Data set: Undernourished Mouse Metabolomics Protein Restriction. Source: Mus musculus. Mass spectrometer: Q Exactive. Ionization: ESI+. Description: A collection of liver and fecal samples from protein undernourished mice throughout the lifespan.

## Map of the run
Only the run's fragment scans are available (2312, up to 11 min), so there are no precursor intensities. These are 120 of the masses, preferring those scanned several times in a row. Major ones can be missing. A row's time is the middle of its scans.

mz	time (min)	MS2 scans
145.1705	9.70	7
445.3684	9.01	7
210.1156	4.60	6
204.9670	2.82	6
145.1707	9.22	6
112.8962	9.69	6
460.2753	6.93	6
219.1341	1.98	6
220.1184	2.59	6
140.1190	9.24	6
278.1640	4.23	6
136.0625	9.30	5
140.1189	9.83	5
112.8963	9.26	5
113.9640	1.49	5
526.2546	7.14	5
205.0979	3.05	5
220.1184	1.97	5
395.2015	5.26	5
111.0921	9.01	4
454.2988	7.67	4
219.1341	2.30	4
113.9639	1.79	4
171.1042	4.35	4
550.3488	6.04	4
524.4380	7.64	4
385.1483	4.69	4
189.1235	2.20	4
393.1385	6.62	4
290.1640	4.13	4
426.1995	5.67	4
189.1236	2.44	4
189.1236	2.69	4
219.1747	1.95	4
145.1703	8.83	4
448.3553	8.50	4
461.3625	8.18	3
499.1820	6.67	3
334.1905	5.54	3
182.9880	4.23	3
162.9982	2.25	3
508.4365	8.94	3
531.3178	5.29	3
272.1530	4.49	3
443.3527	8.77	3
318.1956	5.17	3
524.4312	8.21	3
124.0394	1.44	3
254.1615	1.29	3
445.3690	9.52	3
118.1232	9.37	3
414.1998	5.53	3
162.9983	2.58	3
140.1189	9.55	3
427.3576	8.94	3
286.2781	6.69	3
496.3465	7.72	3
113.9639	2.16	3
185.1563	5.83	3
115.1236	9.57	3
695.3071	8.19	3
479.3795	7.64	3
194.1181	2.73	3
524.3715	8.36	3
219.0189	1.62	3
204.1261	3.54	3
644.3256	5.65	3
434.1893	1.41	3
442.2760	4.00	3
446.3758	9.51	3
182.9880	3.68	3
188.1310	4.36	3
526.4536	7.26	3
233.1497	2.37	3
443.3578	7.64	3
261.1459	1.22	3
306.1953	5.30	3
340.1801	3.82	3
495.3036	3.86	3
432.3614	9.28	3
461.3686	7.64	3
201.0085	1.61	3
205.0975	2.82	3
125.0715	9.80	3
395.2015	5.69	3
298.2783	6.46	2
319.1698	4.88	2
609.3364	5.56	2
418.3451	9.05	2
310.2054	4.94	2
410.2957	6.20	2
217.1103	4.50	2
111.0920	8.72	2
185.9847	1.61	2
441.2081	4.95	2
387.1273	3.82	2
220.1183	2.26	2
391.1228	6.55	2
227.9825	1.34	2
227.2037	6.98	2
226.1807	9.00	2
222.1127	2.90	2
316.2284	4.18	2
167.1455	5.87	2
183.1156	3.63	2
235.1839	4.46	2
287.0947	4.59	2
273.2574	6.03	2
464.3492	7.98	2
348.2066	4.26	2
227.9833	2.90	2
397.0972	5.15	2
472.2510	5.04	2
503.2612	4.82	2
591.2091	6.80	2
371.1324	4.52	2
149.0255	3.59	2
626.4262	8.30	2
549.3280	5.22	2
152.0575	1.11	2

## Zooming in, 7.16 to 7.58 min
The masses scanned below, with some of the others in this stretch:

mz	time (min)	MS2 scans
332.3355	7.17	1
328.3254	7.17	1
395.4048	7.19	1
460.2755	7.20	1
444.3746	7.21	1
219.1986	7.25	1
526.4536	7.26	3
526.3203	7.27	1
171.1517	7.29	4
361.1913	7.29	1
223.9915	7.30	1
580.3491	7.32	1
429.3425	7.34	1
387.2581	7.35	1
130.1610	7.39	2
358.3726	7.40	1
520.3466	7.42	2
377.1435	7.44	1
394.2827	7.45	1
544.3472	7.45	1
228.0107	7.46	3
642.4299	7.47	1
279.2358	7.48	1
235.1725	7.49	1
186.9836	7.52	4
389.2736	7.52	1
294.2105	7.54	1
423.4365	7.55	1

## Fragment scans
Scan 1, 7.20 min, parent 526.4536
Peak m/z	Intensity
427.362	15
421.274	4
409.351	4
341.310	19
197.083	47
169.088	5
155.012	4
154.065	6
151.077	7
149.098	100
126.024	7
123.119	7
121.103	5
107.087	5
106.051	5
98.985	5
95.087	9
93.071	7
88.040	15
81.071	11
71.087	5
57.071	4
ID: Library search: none. Candidate ion formulas, none certain: C31H60NO5+, score 0.13. Small ions: 123.119 C9H15+, 121.103 C9H13+, 95.087 C7H11+, 93.071 C7H9+, 88.040 C3H6NO2+, 81.071 C6H9+, 71.087 C5H11+.

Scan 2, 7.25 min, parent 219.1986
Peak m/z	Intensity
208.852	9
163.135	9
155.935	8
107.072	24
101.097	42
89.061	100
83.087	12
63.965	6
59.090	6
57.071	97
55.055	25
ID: [M+H]+ of C12H26O3, probably 1-[2-(2-butoxyethoxy)ethoxy]butane, CCCCOCCOCCOCCCC. Class: Organooxygen compounds.
Assigned peaks: 55.055 = C4H7+; 57.071 = C4H9+ (piece *CCCC); 83.087 = C6H11+; 101.097 = C6H13O+ (piece *CCOCCCC); 107.072 = C4H11O3+; 163.135 = C8H19O3+ (piece *OCCOCCOCCCC)
Ranked candidates for C12H26O3 [M+H]+: 1-[2-(2-butoxyethoxy)ethoxy]butane, CCCCOCCOCCOCCCC, p=71%; not listed, p=29%

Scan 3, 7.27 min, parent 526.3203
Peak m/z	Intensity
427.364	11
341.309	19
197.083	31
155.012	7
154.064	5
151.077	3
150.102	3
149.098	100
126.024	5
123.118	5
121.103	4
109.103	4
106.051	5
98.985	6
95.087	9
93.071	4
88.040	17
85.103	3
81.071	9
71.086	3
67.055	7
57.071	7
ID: Tentatively the lipid LPS 18:0 (C24H48NO9P, [M+H]+). This scan alone may not settle the call.
Assigned peaks: 57.071 = C4H9+; 67.055 = C5H7+; 81.071 = C6H9+; 88.040 = C3H6NO2+; 95.087 = C7H11+; 98.985 = H4O4P+; 106.051 = C3H8NO3+; 123.118 = C9H15+; 149.098 = C10H13O+; 341.309 = C21H41O3+

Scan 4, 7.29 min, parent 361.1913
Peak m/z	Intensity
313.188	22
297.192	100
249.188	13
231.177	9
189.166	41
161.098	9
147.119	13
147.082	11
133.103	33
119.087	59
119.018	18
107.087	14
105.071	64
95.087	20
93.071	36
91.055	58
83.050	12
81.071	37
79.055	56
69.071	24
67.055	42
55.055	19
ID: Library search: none. Formula: undetermined. Precursor loses CH4S to 313.188. Small ions: 107.087 C8H11+, 95.087 C7H11+, 93.071 C7H9+, 81.071 C6H9+, 79.055 C6H7+, 69.071 C5H9+, 67.055 C5H7+, 55.055 C4H7+.

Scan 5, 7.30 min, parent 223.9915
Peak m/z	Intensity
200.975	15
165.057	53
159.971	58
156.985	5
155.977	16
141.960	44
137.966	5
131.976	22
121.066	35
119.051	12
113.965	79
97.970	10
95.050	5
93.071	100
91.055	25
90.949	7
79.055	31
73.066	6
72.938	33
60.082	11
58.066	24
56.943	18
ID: Reads as inorganic or metal-containing ion.

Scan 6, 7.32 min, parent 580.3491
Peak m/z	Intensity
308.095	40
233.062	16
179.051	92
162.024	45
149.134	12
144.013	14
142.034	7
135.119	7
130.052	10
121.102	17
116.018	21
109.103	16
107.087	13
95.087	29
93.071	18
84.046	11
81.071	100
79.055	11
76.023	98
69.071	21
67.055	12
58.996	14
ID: Ion formula probably C30H50N3O6S+. This scan alone may not settle the call.
Assigned peaks: 58.996 = C2H3S+; 67.055 = C5H7+; 69.071 = C5H9+; 76.023 = C2H6NS+; 79.055 = C6H7+; 81.071 = C6H9+; 84.046 = C4H6NO+; 93.071 = C7H9+; 95.087 = C7H11+; 107.087 = C8H11+; 109.103 = C8H13+; 116.018 = C4H6NOS+; 121.102 = C9H13+; 130.052 = C5H8NO3+; 135.119 = C10H15+; 144.013 = C5H6NO2S+; 149.134 = C11H17+

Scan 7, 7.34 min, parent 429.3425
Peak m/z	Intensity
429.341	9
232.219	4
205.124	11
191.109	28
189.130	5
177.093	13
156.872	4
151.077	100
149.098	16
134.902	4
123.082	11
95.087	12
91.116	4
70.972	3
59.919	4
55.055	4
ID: Composition C28H45O3+; not identified further. Class: Prenol lipids.
Assigned peaks: 55.055 = C4H7+; 95.087 = C7H11+; 123.082 = C8H11O+; 149.098 = C10H13O+; 151.077 = C9H11O2+; 189.130 = C13H17O+; 191.109 = C12H15O2+; 205.124 = C13H17O2+; 429.341 = C28H45O3+ (precursor)
Ranked candidates: 13'-Carboxy-gamma-tocopherol, Cc1c(O)cc2c(c1C)OC(C)(CCCC(C)CCCC(C)CCCC(C)C(=O)O)CC2 as [M+H-H2O]+, p=14%; CC(C)=CCCC(C)=CCCC(C)=CCCC(C)(O)CCc1cc(O)c(C)c(C)c1O as [M+H]+, p=5%; CC(C)=CCCC(C)=CCCC(C)=CCCC(C)(O)CCc1c(C)c(O)cc(C)c1O as [M+H]+, p=4%; not listed, p=77%

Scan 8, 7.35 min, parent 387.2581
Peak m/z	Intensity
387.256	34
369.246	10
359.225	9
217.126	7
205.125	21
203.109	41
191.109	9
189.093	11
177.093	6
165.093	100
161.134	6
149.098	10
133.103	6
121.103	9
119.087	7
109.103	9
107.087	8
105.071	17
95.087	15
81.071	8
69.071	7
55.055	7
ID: Likely formula C24H34O4 ([M+H]+, ion C24H35O4+).
Assigned peaks: 55.055 = C4H7+; 69.071 = C5H9+; 81.071 = C6H9+; 95.087 = C7H11+; 105.071 = C8H9+; 107.087 = C8H11+; 109.103 = C8H13+; 119.087 = C9H11+; 121.103 = C9H13+; 133.103 = C10H13+; 149.098 = C10H13O+; 161.134 = C12H17+; 165.093 = C10H13O2+; 177.093 = C11H13O2+; 189.093 = C12H13O2+; 191.109 = C12H15O2+; 203.109 = C13H15O2+; 359.225 = C22H31O4+ loss of C2H4; 369.246 = C24H33O3+ loss of H2O; 387.256 = C24H35O4+ (precursor)
Ranked candidates for C24H34O4 [M+H]+: 9'-Carboxy-alpha-tocotrienol, CC(=CCCC1(C)CCc2c(C)c(O)c(C)c(C)c2O1)CCC=C(C)C(=O)O, p=49%; CC(=CCCC1(C)CCc2cc(O)cc(C)c2O1)CCC=C(C)CCC(=O)O, p=7%; not listed, p=44%

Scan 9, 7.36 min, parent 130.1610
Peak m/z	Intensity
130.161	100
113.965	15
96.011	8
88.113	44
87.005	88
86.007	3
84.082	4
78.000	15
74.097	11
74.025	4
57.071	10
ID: Composition C8H20N+; not identified further. This scan alone may not settle the call.

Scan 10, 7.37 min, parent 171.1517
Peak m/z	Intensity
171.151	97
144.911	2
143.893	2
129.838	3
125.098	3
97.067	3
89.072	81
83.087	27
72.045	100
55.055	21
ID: Tentatively 3-Cyclohexyl-1,1-dimethylurea, CN(C)C(=O)NC1CCCCC1 (C9H18N2O, [M+H]+). This scan alone may not settle the call.
Assigned peaks: 55.055 = C4H7+; 72.045 = C3H6NO+ loss of C6H13N; 83.087 = C6H11+ loss of C3H8N2O; 89.072 = C3H9N2O+ loss of C6H10; 171.151 = C9H19N2O+ (precursor)
Ranked candidates for C9H18N2O [M+H]+: 3-Cyclohexyl-1,1-dimethylurea, CN(C)C(=O)NC1CCCCC1, p=54%; not listed, p=46%

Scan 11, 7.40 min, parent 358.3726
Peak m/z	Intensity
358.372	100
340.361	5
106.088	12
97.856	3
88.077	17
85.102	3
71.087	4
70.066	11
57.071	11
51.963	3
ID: Ion formula probably C22H48NO2+. This scan alone may not settle the call.
Assigned peaks: 57.071 = C4H9+; 71.087 = C5H11+; 85.102 = C6H13+; 340.361 = C22H46NO+ loss of H2O; 358.372 = C22H48NO2+ (precursor)

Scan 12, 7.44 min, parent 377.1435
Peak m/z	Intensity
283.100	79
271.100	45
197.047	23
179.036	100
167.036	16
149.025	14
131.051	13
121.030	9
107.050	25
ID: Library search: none. Candidate ion formulas, none certain: C20H25O5S+, score 0.61; C21H21N4OS+, score 0.10; C23H22ClN2O+, score 0.09. If C20H25O5S+: fragment formulas: 271.100 C13H19O4S+, 179.036 C6H11O4S+, 167.036 C5H11O4S+, 131.051 C9H7O+, 121.030 C7H5O2+, 107.050 C7H7O+.

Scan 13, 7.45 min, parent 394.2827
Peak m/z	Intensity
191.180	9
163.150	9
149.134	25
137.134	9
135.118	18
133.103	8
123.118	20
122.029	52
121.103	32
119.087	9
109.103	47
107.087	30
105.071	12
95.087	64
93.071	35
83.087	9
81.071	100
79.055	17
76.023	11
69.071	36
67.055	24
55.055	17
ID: Likely formula C23H39NO2S ([M+H]+, ion C23H40NO2S+). Class: Prenol lipids. This scan alone may not settle the call.
Assigned peaks: 55.055 = C4H7+; 67.055 = C5H7+; 69.071 = C5H9+; 76.023 = C2H6NS+; 79.055 = C6H7+; 81.071 = C6H9+; 83.087 = C6H11+; 93.071 = C7H9+; 95.087 = C7H11+; 105.071 = C8H9+; 107.087 = C8H11+; 109.103 = C8H13+; 119.087 = C9H11+; 121.103 = C9H13+; 122.029 = C3H8NO2S+; 123.118 = C9H15+; 135.118 = C10H15+; 137.134 = C10H17+; 149.134 = C11H17+; 163.150 = C12H19+; 191.180 = C14H23+
Ranked candidates for C23H39NO2S [M+H]+: S-geranylgeranyl-cysteine, CC(C)=CCCC(C)=CCCC(C)=CCCC(C)=CCSCC(N)C(=O)O, p=46%; CC(C)=CCCC(C)=CCC(C=C(C)CCC=C(C)C)SCC(N)C(=O)O, p=5%; CC(C)=CCCC(C)=CCCC(C)=CCCC(C)=CCNC(CS)C(=O)O, p=4%; not listed, p=45%

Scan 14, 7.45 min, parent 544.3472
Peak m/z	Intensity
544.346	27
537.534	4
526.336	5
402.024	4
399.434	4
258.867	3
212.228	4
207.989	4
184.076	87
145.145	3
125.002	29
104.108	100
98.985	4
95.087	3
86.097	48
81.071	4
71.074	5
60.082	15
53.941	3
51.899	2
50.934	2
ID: Tentatively the lipid LPC 20:4 (C28H50NO7P, [M+H]+). This scan alone may not settle the call.
Assigned peaks: 60.082 = C3H10N+; 86.097 = C5H12N+; 104.108 = C5H14NO+; 125.002 = C2H6O4P+; 184.076 = C12H10NO+; 544.346 = C28H51NO7P+ (precursor)

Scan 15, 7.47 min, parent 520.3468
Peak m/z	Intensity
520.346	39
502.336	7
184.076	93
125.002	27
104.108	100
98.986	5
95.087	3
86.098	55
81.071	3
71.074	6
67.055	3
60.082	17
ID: Ion formula probably C26H51NO7P+. This scan alone may not settle the call.
Assigned peaks: 60.082 = C3H10N+; 86.098 = C5H12N+; 98.986 = H4O4P+; 104.108 = C5H14NO+; 125.002 = C2H6O4P+; 520.346 = C26H51NO7P+ (precursor)

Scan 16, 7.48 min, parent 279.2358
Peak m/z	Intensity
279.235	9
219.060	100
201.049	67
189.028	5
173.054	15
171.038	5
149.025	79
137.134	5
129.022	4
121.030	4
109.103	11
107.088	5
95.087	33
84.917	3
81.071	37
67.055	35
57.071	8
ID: Ion formula probably C18H31O2+. This scan alone may not settle the call.

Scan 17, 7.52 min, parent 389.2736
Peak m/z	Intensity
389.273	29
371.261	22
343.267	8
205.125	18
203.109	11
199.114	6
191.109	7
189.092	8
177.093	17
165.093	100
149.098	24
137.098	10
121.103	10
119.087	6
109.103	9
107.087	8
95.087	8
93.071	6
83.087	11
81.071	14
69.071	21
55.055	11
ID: Ion formula probably C24H37O4+. This scan alone may not settle the call.
Assigned peaks: 55.055 = C4H7+; 69.071 = C5H9+; 81.071 = C6H9+; 83.087 = C6H11+; 93.071 = C7H9+; 95.087 = C7H11+; 107.087 = C8H11+; 109.103 = C8H13+; 119.087 = C9H11+; 121.103 = C9H13+; 137.098 = C9H13O+; 149.098 = C10H13O+; 165.093 = C10H13O2+; 177.093 = C11H13O2+; 189.092 = C12H13O2+; 191.109 = C12H15O2+; 199.114 = C14H15O+; 203.109 = C13H15O2+; 343.267 = C23H35O2+ loss of CH2O2; 371.261 = C24H35O3+ loss of H2O; 389.273 = C24H37O4+ (precursor)
Ranked candidates for C24H36O4 [M+H]+: CC(=CCCC(C)CCCC1(C)CCc2c(C)c(O)c(C)c(C)c2O1)C(=O)O (in silico), p=11%; not listed, p=89%

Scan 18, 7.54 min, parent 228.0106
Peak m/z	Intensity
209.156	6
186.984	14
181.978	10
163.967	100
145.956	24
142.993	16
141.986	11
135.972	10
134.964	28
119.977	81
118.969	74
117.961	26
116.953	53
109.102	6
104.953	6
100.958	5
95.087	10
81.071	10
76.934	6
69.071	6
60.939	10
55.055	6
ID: Reads as inorganic or metal-containing ion.

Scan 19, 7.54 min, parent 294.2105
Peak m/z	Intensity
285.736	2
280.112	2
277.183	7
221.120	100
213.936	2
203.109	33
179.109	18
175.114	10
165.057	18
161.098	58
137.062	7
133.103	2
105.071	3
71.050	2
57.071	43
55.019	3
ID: Ion formula probably C17H28NO3+. This scan alone may not settle the call.
Assigned peaks: 57.071 = C4H9+; 137.062 = C8H9O2+; 161.098 = C11H13O+; 165.057 = C9H9O3+; 175.114 = C12H15O+; 221.120 = C13H17O3+ loss of C4H11N; 277.183 = C17H25O3+ loss of NH3

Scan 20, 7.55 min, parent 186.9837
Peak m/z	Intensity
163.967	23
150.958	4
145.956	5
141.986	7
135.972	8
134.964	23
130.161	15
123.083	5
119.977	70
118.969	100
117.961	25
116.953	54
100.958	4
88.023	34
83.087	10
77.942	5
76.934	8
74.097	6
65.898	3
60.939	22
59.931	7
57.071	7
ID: Reads as inorganic or metal-containing ion.

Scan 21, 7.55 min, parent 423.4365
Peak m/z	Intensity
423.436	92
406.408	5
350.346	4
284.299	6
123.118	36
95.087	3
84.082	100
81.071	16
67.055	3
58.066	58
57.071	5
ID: [M+H]+ of C27H54N2O; a weak lead is N-(2,2,6,6-tetramethylpiperidin-4-yl)octadecanamide, CCCCCCCCCCCCCCCCCC(=O)NC1CC(C)(C)NC(C)(C)C1 or something close to it. Class: Fatty Acyls. This scan alone may not settle the call.
Assigned peaks: 57.071 = C4H9+; 58.066 = C3H8N+; 81.071 = C6H9+; 84.082 = C5H10N+; 123.118 = C9H15+; 350.346 = C23H44NO+ loss of C4H11N; 406.408 = C27H52NO+ loss of NH3; 423.436 = C27H55N2O+ (precursor)

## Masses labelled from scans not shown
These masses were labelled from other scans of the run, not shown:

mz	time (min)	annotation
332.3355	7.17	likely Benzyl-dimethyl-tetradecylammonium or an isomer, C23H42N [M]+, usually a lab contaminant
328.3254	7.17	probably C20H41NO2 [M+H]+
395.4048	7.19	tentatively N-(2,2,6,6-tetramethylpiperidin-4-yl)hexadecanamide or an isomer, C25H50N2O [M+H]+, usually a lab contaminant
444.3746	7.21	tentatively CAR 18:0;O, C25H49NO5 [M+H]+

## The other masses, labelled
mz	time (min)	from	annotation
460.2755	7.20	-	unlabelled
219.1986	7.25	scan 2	likely 1-[2-(2-butoxyethoxy)ethoxy]butane, C12H26O3 [M+H]+, usually a lab contaminant
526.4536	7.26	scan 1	unlabelled
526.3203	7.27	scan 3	tentatively LPS 18:0, C24H48NO9P [M+H]+
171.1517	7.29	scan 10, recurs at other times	tentatively 3-Cyclohexyl-1,1-dimethylurea, C9H18N2O [M+H]+ (perhaps background, or a peak's tail)
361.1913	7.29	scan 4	unlabelled
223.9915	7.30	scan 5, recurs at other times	probably an inorganic or metal-containing ion (perhaps background, or a peak's tail)
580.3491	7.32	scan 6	tentatively C30H50N3O6S+
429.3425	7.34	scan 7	C28H45O3+
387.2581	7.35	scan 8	probably C24H34O4 [M+H]+
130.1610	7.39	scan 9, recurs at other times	probably C8H20N+ (perhaps background, or a peak's tail)
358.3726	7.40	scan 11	tentatively C22H48NO2+
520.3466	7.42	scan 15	tentatively C26H51NO7P+
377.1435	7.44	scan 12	unlabelled
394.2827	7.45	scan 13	probably C23H39NO2S [M+H]+
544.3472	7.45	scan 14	tentatively LPC 20:4, C28H50NO7P [M+H]+
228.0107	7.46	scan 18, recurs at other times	probably an inorganic or metal-containing ion (perhaps background, or a peak's tail)
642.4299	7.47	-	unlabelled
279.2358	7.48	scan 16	tentatively C18H31O2+
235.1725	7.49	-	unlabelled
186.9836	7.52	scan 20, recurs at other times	probably an inorganic or metal-containing ion (perhaps background, or a peak's tail)
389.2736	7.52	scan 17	tentatively C24H37O4+
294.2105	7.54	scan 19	tentatively C17H28NO3+
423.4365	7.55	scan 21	tentatively N-(2,2,6,6-tetramethylpiperidin-4-yl)octadecanamide or an isomer, C27H54N2O [M+H]+, usually a lab contaminant